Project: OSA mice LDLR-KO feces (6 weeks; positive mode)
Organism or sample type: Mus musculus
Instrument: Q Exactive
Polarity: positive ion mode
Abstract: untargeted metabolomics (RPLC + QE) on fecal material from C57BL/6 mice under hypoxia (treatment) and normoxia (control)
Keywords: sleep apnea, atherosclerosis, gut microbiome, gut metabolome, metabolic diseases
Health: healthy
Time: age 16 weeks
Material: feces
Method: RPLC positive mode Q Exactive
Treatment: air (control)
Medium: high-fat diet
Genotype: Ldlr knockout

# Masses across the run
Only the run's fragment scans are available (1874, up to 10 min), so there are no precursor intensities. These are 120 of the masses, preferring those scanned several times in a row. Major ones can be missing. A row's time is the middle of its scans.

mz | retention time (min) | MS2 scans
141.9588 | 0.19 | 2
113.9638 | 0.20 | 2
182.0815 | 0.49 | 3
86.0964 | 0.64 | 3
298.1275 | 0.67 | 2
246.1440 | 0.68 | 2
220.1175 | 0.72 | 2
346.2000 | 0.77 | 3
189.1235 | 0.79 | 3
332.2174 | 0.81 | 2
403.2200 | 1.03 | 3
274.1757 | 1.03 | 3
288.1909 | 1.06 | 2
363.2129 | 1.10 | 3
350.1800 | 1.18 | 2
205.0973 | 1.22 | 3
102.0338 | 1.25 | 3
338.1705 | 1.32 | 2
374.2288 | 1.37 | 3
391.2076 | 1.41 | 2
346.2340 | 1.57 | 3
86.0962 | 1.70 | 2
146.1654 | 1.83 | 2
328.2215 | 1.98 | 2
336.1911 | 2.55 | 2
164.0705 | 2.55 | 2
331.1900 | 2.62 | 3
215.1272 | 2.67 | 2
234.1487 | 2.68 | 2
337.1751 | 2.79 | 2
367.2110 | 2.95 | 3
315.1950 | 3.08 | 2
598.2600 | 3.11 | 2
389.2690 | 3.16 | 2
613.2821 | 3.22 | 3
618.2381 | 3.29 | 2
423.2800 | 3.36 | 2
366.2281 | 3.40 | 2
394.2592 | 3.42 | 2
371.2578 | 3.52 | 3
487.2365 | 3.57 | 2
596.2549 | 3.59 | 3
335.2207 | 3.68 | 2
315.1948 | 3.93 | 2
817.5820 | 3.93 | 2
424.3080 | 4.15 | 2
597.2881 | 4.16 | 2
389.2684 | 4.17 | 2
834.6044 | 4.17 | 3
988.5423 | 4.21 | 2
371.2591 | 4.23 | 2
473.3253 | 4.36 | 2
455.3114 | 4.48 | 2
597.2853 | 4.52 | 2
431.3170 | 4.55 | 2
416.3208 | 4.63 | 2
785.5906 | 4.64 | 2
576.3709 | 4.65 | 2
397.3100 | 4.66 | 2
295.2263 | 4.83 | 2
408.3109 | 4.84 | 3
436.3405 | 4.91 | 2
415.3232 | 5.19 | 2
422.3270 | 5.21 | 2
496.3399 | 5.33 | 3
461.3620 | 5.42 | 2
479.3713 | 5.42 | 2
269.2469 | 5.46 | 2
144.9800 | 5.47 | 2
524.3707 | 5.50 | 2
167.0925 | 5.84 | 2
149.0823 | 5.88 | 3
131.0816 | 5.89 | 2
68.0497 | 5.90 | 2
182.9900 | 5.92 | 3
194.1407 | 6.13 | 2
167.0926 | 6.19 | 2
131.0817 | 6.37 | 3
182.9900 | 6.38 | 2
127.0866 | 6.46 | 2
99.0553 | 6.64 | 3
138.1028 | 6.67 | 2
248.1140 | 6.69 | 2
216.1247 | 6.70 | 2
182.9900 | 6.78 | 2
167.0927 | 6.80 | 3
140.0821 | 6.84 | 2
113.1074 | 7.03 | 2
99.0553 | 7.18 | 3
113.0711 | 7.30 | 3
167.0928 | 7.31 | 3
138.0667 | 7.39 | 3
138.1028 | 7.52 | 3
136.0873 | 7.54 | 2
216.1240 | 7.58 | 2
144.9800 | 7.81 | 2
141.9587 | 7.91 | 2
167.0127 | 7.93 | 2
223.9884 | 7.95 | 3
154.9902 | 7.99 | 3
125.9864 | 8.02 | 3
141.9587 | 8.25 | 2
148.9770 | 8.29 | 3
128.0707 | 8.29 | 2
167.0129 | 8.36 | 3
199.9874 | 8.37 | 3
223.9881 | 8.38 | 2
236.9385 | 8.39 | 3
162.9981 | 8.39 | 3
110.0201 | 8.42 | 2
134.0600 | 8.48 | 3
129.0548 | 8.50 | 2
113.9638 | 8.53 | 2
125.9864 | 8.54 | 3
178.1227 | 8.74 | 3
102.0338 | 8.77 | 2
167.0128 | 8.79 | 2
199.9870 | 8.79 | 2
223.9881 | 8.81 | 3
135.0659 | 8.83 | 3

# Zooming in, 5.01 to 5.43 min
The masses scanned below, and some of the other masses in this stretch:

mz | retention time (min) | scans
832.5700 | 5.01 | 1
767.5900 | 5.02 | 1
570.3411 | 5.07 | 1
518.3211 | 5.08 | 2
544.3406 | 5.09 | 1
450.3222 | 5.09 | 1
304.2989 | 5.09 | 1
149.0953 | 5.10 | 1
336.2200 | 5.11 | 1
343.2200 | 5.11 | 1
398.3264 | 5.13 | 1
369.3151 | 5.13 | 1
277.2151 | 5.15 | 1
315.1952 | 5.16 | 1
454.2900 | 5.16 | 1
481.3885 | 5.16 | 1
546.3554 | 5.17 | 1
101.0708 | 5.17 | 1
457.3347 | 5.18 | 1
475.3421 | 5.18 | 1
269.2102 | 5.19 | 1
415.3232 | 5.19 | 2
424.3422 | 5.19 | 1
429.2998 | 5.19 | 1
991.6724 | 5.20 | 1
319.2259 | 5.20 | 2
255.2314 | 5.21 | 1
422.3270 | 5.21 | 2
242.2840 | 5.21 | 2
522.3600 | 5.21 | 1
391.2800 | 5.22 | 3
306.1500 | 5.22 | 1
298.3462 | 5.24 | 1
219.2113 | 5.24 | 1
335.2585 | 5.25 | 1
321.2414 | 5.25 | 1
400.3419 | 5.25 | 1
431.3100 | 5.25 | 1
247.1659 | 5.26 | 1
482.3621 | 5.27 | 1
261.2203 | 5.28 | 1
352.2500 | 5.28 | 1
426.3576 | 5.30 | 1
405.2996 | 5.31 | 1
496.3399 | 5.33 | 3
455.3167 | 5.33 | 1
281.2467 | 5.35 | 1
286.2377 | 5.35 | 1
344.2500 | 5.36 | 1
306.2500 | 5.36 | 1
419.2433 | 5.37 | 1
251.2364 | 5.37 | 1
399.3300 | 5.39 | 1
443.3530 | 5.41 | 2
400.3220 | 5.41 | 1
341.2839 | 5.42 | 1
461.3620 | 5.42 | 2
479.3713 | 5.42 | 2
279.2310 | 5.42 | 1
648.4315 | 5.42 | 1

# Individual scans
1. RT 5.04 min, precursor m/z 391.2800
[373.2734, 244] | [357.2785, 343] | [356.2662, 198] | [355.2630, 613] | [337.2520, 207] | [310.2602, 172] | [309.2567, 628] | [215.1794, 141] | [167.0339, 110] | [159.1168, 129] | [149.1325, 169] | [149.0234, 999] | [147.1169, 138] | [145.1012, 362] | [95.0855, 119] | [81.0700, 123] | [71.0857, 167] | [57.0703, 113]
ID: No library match. No confident formula. By mass alone: 159.1168 C12H15+, 149.1325 C11H17+, 147.1169 C11H15+, 145.1012 C11H13+, 95.0855 C7H11+, 81.0700 C6H9+, 71.0857 C5H11+, 57.0703 C4H9+.

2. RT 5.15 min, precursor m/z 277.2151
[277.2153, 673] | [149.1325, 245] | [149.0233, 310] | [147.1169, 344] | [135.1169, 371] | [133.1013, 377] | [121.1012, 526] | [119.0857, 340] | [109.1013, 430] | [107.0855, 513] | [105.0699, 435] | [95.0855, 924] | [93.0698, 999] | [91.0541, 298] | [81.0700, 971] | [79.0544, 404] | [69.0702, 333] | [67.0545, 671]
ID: Ion formula C18H29O2+; adduct and structure open. Confidence 1.00.
Assigned peaks: 67.0545 C5H7+ | 69.0702 C5H9+ | 79.0544 C6H7+ | 81.0700 C6H9+ | 91.0541 C7H7+ | 93.0698 C7H9+ | 95.0855 C7H11+ | 105.0699 C8H9+ | 107.0855 C8H11+ | 109.1013 C8H13+ | 119.0857 C9H11+ | 121.1012 C9H13+ | 133.1013 C10H13+ | 135.1169 C10H15+ | 147.1169 C11H15+ | 149.1325 C11H17+ | 277.2153 C18H29O2+ precursor

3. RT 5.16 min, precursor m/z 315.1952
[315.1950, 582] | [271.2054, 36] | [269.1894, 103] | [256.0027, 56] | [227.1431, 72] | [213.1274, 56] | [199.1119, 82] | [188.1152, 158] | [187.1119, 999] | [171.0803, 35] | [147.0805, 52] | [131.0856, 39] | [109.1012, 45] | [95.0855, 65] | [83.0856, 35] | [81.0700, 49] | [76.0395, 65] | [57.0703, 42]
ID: [M+H]+ of C20H26O3. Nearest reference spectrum 1,4a-dimethyl-9-oxo-7-propan-2-yl-3,4,10,10a-tetrahydro-2H-phenanthrene-1-carboxylic acid, CC(C)c1ccc2c(c1)C(=O)CC1C(C)(C(=O)O)CCCC21C; the fit is partial, so an isomer is as likely.
Assigned peaks: 131.0856 C10H11+ | 147.0805 C10H11O+ | 171.0803 C12H11O+ | 187.1119 C13H15O+ | 199.1119 C14H15O+ | 213.1274 C15H17O+ | 227.1431 C16H19O+ (loss of C4H8O2) | 269.1894 C19H25O+ (loss of CH2O2) | 271.2054 C19H27O+ (loss of CO2) | 315.1950 C20H27O3+ precursor

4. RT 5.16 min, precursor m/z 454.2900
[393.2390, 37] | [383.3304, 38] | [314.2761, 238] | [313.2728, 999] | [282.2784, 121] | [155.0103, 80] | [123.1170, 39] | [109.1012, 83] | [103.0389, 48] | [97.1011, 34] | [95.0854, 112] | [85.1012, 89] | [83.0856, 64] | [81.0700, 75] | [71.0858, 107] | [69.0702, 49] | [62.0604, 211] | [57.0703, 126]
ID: LPE 16:0, C21H44NO7P, [M+H]+; lysophosphatidylethanolamine by its class-specific fragments. The spectrum gives chain length, not branching or attachment site.
Assigned peaks: 57.0703 C4H9+ | 62.0604 C2H8NO+ | 69.0702 C5H9+ | 71.0858 C5H11+ | 81.0700 C6H9+ | 83.0856 C6H11+ | 85.1012 C6H13+ | 95.0854 C7H11+ | 103.0389 C4H7O3+ | 109.1012 C8H13+ | 155.0103 C3H8O5P+ | 282.2784 C18H36NO+ | 313.2728 C19H37O3+

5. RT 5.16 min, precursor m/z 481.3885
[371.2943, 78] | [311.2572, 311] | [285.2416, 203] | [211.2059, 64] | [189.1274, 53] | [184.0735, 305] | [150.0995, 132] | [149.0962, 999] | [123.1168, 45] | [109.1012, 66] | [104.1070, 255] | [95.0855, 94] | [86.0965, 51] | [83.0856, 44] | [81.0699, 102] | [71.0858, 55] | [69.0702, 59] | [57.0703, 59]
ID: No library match. No confident formula. By mass alone: 109.1012 C8H13+, 104.1070 C5H14NO+, 95.0855 C7H11+, 86.0965 C5H12N+, 81.0699 C6H9+, 71.0858 C5H11+, 69.0702 C5H9+, 57.0703 C4H9+.

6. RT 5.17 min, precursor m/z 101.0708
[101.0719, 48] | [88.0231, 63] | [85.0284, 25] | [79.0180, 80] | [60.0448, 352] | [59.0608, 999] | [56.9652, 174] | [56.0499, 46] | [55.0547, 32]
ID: Best ion formula, uncertain: C4H9N2O+. Confidence 0.88.
Assigned peaks: 56.0499 C3H6N+ (loss of CH3NO) | 59.0608 C2H7N2+ (loss of C2H2O) | 60.0448 C2H6NO+ (loss of C2H3N) | 101.0719 C4H9N2O+ precursor

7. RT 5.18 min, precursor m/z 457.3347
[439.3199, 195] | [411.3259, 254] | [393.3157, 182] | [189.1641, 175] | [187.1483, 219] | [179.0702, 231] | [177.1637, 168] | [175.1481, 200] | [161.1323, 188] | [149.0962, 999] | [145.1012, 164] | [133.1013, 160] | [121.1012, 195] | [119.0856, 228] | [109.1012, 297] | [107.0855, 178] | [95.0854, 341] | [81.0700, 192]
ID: Likely formula C29H44O4 ([M+H]+, ion C29H45O4+). Confidence 0.86.
Assigned peaks: 81.0700 C6H9+ | 95.0854 C7H11+ | 107.0855 C8H11+ | 109.1012 C8H13+ | 119.0856 C9H11+ | 121.1012 C9H13+ | 133.1013 C10H13+ | 145.1012 C11H13+ | 149.0962 C10H13O+ | 161.1323 C12H17+ | 175.1481 C13H19+ | 177.1637 C13H21+ | 179.0702 C10H11O3+ | 187.1483 C14H19+ | 189.1641 C14H21+ | 393.3157 C28H41O+ (loss of CH2O2 + H2O) | 411.3259 C28H43O2+ (loss of CH2O2) | 439.3199 C29H43O3+ (loss of H2O)
Possible structures for C29H44O4 [M+H]+ (probability): 30-Norhederagenin, C=C1CCC2(C(=O)O)CCC3(C)C(=CCC4C5(C)CCC(O)C(C)(CO)C5CCC43C)C2C1: 11% | CC(C)=CCCC1=C2C(CC3(C)C2CC(O)C2C4(C)CCC(O)C(C)C4CCC23C)OC1=O: 4% | other: 85%

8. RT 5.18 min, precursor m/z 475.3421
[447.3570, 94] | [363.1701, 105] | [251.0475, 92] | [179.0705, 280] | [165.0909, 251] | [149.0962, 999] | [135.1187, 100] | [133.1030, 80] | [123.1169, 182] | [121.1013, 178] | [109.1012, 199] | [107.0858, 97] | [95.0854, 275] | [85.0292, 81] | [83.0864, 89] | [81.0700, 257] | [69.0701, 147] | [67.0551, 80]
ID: Likely formula C29H46O5 ([M+H]+, ion C29H47O5+). Confidence 0.76.
Assigned peaks: 67.0551 C5H7+ | 69.0701 C5H9+ | 81.0700 C6H9+ | 83.0864 C6H11+ | 85.0292 C4H5O2+ | 95.0854 C7H11+ | 107.0858 C8H11+ | 109.1012 C8H13+ | 121.1013 C9H13+ | 123.1169 C9H15+ | 149.0962 C10H13O+ | 165.0909 C10H13O2+ | 179.0705 C10H11O3+

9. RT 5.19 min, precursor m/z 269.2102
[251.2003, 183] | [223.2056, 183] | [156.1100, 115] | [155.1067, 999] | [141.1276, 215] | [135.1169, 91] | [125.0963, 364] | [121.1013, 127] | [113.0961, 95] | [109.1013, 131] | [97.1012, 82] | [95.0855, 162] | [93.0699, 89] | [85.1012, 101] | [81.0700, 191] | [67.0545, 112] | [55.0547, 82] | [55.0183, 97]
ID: A weak lead: FA 16:2;O, C16H28O3, [M+H]+. Confidence 0.55.
Assigned peaks: 55.0183 C3H3O+ | 55.0547 C4H7+ | 67.0545 C5H7+ | 81.0700 C6H9+ | 85.1012 C6H13+ | 93.0699 C7H9+ | 95.0855 C7H11+ | 97.1012 C7H13+ | 109.1013 C8H13+ | 113.0961 C7H13O+ | 121.1013 C9H13+ | 125.0963 C8H13O+ | 135.1169 C10H15+ | 141.1276 C9H17O+ | 155.1067 C9H15O2+ | 223.2056 C15H27O+ (loss of CH2O2) | 251.2003 C16H27O2+ (loss of H2O)

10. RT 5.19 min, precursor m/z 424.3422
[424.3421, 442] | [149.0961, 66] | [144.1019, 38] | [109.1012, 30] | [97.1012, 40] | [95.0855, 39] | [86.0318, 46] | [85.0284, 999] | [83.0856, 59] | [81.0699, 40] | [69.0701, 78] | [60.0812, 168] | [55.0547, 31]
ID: Ion formula C25H46NO4+; adduct and structure open. Confidence 1.00. Class: Fatty Acyls.
Assigned peaks: 60.0812 C3H10N+ | 69.0701 C5H9+ | 81.0699 C6H9+ | 83.0856 C6H11+ | 85.0284 C4H5O2+ | 97.1012 C7H13+ | 149.0961 C10H13O+ | 424.3421 C25H46NO4+ precursor

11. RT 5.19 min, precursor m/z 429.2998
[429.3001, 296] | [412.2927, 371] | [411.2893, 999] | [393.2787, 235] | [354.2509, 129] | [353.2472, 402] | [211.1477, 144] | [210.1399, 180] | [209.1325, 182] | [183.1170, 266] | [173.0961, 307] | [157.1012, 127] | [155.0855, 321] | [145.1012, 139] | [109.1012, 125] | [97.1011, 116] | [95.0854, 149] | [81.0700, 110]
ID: Ion formula C27H41O4+; adduct and structure open. Confidence 1.00.
Assigned peaks: 81.0700 C6H9+ | 95.0854 C7H11+ | 97.1011 C7H13+ | 109.1012 C8H13+ | 145.1012 C11H13+ | 155.0855 C12H11+ | 157.1012 C12H13+ | 173.0961 C12H13O+ | 183.1170 C14H15+ | 209.1325 C16H17+ | 210.1399 C16H18+• | 211.1477 C16H19+ | 353.2472 C24H33O2+ (loss of C3H8O2) | 393.2787 C27H37O2+ (loss of 2 H2O) | 411.2893 C27H39O3+ (loss of H2O) | 429.3001 C27H41O4+ precursor

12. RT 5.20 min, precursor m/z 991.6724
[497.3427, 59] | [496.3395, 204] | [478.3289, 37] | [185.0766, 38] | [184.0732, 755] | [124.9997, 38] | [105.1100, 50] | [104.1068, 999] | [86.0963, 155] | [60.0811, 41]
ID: Ion formula C48H101N2O14P2+; adduct and structure open. Confidence 0.98. Class: Glycerophospholipids.
Assigned peaks: 60.0811 C3H10N+ | 86.0963 C5H12N+ | 104.1068 C5H14NO+ | 184.0732 C5H15NO4P+

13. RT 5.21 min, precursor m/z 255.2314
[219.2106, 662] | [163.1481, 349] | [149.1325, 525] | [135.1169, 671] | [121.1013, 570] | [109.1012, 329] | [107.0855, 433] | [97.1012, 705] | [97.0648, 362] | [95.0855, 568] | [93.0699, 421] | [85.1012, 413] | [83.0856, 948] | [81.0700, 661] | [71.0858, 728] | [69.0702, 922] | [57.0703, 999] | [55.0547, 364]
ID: Ion formula C16H31O2+; adduct and structure open. Confidence 1.00.
Assigned peaks: 55.0547 C4H7+ | 57.0703 C4H9+ | 69.0702 C5H9+ | 71.0858 C5H11+ | 81.0700 C6H9+ | 83.0856 C6H11+ | 85.1012 C6H13+ | 93.0699 C7H9+ | 95.0855 C7H11+ | 97.0648 C6H9O+ | 97.1012 C7H13+ | 107.0855 C8H11+ | 109.1012 C8H13+ | 121.1013 C9H13+ | 135.1169 C10H15+ | 219.2106 C16H27+ (loss of 2 H2O)

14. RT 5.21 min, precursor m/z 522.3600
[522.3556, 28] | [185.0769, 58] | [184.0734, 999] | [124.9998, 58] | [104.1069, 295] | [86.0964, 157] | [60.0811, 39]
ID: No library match. No confident formula. By mass alone: 104.1069 C5H14NO+, 86.0964 C5H12N+.

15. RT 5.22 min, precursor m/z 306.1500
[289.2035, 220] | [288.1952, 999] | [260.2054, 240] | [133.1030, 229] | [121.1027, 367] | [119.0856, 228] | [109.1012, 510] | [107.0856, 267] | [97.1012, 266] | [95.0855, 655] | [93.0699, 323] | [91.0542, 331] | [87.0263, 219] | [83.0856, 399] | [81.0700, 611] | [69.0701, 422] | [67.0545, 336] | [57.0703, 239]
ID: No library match. No confident formula. By mass alone: 119.0856 C9H11+, 109.1012 C8H13+, 107.0856 C8H11+, 97.1012 C7H13+, 95.0855 C7H11+, 93.0699 C7H9+, 91.0542 C7H7+, 83.0856 C6H11+, 81.0700 C6H9+, 69.0701 C5H9+, 67.0545 C5H7+, 57.0703 C4H9+.

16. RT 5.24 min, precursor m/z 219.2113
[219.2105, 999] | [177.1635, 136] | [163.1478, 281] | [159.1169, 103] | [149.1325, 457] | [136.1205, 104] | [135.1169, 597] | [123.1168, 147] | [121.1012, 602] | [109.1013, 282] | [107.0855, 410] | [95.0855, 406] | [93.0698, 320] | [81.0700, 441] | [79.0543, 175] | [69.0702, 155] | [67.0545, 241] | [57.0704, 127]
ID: Ion formula C16H27+; adduct and structure open. Confidence 1.00.
Assigned peaks: 57.0704 C4H9+ | 67.0545 C5H7+ | 69.0702 C5H9+ | 79.0543 C6H7+ | 81.0700 C6H9+ | 93.0698 C7H9+ | 95.0855 C7H11+ | 107.0855 C8H11+ | 109.1013 C8H13+ | 121.1012 C9H13+ (loss of C7H14) | 123.1168 C9H15+ (loss of C7H12) | 135.1169 C10H15+ (loss of C6H12) | 149.1325 C11H17+ (loss of C5H10) | 163.1478 C12H19+ (loss of C4H8) | 177.1635 C13H21+ (loss of C3H6) | 219.2105 C16H27+ precursor

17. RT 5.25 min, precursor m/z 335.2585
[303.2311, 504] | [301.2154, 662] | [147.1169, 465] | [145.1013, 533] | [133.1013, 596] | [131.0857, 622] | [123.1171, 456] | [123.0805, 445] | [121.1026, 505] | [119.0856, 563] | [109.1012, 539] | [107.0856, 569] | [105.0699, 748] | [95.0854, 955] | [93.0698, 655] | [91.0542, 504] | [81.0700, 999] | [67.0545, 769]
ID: Ion formula C21H35O3+; adduct and structure open. Confidence 0.99.
Assigned peaks: 67.0545 C5H7+ | 81.0700 C6H9+ | 91.0542 C7H7+ | 93.0698 C7H9+ | 95.0854 C7H11+ | 105.0699 C8H9+ | 107.0856 C8H11+ | 109.1012 C8H13+ | 119.0856 C9H11+ | 123.0805 C8H11O+ | 123.1171 C9H15+ | 131.0857 C10H11+ | 133.1013 C10H13+ | 145.1013 C11H13+ | 147.1169 C11H15+ | 301.2154 C20H29O2+ | 303.2311 C20H31O2+ (loss of CH4O)

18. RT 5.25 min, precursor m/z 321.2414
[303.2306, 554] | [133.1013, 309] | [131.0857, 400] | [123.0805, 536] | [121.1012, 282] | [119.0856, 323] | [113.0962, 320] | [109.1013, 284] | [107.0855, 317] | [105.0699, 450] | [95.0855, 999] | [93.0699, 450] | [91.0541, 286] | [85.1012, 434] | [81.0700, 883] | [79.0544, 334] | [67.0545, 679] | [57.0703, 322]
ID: Likely formula C20H32O3 ([M+H]+, ion C20H33O3+). Confidence 0.80.
Assigned peaks: 57.0703 C4H9+ | 67.0545 C5H7+ | 79.0544 C6H7+ | 81.0700 C6H9+ | 85.1012 C6H13+ | 91.0541 C7H7+ | 93.0699 C7H9+ | 95.0855 C7H11+ | 105.0699 C8H9+ | 107.0855 C8H11+ | 109.1013 C8H13+ | 113.0962 C7H13O+ | 119.0856 C9H11+ | 121.1012 C9H13+ | 123.0805 C8H11O+ | 131.0857 C10H11+ | 133.1013 C10H13+ | 303.2306 C20H31O2+ (loss of H2O)

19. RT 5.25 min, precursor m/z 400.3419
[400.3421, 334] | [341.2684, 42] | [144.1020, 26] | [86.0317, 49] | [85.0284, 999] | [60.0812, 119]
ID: Ion formula C23H46NO4+; adduct and structure open. Confidence 1.00.
Assigned peaks: 60.0812 C3H10N+ | 85.0284 C4H5O2+ | 341.2684 C20H37O4+ (loss of C3H9N) | 400.3421 C23H46NO4+ precursor

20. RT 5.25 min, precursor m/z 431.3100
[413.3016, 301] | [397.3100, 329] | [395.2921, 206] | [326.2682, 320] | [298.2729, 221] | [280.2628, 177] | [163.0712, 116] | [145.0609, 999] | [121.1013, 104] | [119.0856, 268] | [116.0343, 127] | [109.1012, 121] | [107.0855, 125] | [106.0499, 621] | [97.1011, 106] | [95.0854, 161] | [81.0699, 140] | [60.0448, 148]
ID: Likely formula C22H42N2O6 ([M+H]+, ion C22H43N2O6+). Confidence 1.00.
Assigned peaks: 60.0448 C2H6NO+ | 81.0699 C6H9+ | 95.0854 C7H11+ | 97.1011 C7H13+ | 106.0499 C3H8NO3+ | 107.0855 C8H11+ | 109.1012 C8H13+ | 116.0343 C4H6NO3+ | 119.0856 C9H11+ | 121.1013 C9H13+ | 145.0609 C5H9N2O3+ | 163.0712 C5H11N2O4+ | 280.2628 C18H34NO+ | 298.2729 C18H36NO2+ | 326.2682 C19H36NO3+ | 395.2921 C22H39N2O4+ (loss of 2 H2O) | 413.3016 C22H41N2O5+ (loss of H2O)
Possible structures for C22H42N2O6 [M+H]+ (probability): N-3-hydroxy-13-methyl-hexadecanoyl glycyl-serine, CC(C)CCCCCCCCCCCC(O)CC(=O)NCC(=O)NC(CO)C(=O)O: 17% | CCCCCCCCCCCCCCC(O)CC(=O)NCC(=O)NC(CO)C(=O)O (in silico): 3% | other: 80%

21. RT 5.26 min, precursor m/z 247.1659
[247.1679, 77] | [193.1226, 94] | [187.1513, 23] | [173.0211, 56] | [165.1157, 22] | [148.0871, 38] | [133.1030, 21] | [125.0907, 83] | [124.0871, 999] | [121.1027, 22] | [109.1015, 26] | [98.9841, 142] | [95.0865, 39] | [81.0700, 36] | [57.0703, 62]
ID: Best ion formula, uncertain: C14H24NaO2+. Another ion of the same compound would help confirm this.

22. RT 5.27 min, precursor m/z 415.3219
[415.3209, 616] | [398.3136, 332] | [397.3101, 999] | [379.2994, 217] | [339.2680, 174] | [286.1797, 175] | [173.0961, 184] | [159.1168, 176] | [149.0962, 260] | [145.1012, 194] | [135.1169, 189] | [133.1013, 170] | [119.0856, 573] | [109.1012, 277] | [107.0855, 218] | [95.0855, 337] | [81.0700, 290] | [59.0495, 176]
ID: Ion formula C27H43O3+; adduct and structure open. Confidence 1.00.
Assigned peaks: 59.0495 C3H7O+ | 81.0700 C6H9+ | 95.0855 C7H11+ | 107.0855 C8H11+ | 109.1012 C8H13+ | 119.0856 C9H11+ | 133.1013 C10H13+ | 135.1169 C10H15+ | 145.1012 C11H13+ | 149.0962 C10H13O+ | 159.1168 C12H15+ | 173.0961 C12H13O+ | 339.2680 C24H35O+ (loss of C3H8O2) | 379.2994 C27H39O+ (loss of 2 H2O) | 397.3101 C27H41O2+ (loss of H2O) | 415.3209 C27H43O3+ precursor

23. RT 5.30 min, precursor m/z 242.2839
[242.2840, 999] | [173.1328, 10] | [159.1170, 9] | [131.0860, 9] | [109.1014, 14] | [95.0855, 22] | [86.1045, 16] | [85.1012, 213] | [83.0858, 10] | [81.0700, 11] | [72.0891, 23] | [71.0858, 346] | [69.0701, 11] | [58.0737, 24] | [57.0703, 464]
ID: Ion formula C16H36N+; adduct and structure open. Confidence 1.00.
Assigned peaks: 57.0703 C4H9+ | 71.0858 C5H11+ | 85.1012 C6H13+ | 242.2840 C16H36N+ precursor

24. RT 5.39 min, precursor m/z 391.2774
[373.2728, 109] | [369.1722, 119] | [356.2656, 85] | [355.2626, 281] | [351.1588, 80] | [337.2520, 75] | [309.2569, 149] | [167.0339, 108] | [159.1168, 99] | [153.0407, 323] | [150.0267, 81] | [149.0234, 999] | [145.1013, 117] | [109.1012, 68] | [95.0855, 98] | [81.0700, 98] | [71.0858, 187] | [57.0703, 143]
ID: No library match. No confident formula. By mass alone: 159.1168 C12H15+, 145.1013 C11H13+, 109.1012 C8H13+, 95.0855 C7H11+, 81.0700 C6H9+, 71.0858 C5H11+, 57.0703 C4H9+.

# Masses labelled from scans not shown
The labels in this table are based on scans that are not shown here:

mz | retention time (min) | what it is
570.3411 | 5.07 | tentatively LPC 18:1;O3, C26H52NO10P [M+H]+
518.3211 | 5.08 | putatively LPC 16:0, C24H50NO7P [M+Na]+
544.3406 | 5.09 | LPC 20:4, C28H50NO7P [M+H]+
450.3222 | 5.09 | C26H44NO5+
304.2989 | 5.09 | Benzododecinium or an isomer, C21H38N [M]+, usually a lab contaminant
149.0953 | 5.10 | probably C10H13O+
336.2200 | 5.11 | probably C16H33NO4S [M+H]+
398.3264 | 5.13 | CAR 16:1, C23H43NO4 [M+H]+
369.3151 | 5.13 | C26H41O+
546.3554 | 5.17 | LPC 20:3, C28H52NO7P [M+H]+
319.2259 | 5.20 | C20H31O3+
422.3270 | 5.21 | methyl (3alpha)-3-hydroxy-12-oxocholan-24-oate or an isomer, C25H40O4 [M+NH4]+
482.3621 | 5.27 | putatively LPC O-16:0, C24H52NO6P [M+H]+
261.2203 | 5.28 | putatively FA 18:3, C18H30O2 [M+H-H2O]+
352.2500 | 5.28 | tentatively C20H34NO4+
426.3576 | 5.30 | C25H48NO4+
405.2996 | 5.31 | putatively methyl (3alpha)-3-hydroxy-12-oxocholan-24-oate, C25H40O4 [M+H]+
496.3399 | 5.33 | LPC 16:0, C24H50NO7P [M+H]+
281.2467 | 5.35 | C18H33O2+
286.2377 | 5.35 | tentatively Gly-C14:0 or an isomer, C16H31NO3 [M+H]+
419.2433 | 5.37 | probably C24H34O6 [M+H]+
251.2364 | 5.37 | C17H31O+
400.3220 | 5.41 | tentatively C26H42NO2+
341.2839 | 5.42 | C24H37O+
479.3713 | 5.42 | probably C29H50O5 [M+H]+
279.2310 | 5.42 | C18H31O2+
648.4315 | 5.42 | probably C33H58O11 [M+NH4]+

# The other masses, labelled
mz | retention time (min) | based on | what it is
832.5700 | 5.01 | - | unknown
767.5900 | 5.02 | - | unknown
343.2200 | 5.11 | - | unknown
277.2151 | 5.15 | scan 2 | C18H29O2+
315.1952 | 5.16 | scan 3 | tentatively 1,4a-dimethyl-9-oxo-7-propan-2-yl-3,4,10,10a-tetrahydro-2H-phenanthrene-1-carboxylic acid or an isomer, C20H26O3 [M+H]+
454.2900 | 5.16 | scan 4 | LPE 16:0, C21H44NO7P [M+H]+
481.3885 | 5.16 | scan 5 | unknown
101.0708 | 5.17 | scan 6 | tentatively C4H9N2O+
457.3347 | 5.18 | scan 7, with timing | probably [M+H-H2O]+ of the molecule that gives 475.3421 (C29H46O5)
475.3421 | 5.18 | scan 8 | probably C29H46O5 [M+H]+
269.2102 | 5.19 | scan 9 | tentatively FA 16:2;O, C16H28O3 [M+H]+
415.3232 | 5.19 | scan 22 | C27H43O3+
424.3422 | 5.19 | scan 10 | C25H46NO4+
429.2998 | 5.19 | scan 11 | C27H41O4+
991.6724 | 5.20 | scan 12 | C48H101N2O14P2+
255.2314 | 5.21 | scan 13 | C16H31O2+
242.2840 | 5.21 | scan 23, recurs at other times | C16H36N+ (perhaps background, or a peak's tail)
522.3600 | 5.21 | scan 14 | unknown
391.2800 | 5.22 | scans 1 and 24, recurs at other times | unknown (perhaps background, or a peak's tail)
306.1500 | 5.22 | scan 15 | unknown
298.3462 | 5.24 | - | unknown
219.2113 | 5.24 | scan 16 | C16H27+
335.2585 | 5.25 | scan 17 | C21H35O3+
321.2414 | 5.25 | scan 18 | probably C20H32O3 [M+H]+
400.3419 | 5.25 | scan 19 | C23H46NO4+
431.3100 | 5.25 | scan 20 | probably C22H42N2O6 [M+H]+
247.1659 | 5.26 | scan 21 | tentatively C14H24NaO2+
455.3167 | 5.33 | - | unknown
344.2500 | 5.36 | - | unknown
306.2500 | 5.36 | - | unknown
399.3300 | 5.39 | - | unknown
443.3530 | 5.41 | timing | probably [M+H-2H2O]+ of the molecule that gives 479.3713 (C29H50O5)
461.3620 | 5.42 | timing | probably [M+H-H2O]+ of the molecule that gives 479.3713 (C29H50O5)

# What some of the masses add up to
- At 5.18 min, 2 masses probably come from one molecule, C29H46O5: 475.3421 [M+H]+ and 457.3347 [M+H-H2O]+.
- At 5.42 min, 3 masses probably come from one molecule, C29H50O5: 479.3713 [M+H]+, 461.3620 [M+H-H2O]+ and 443.3530 [M+H-2H2O]+.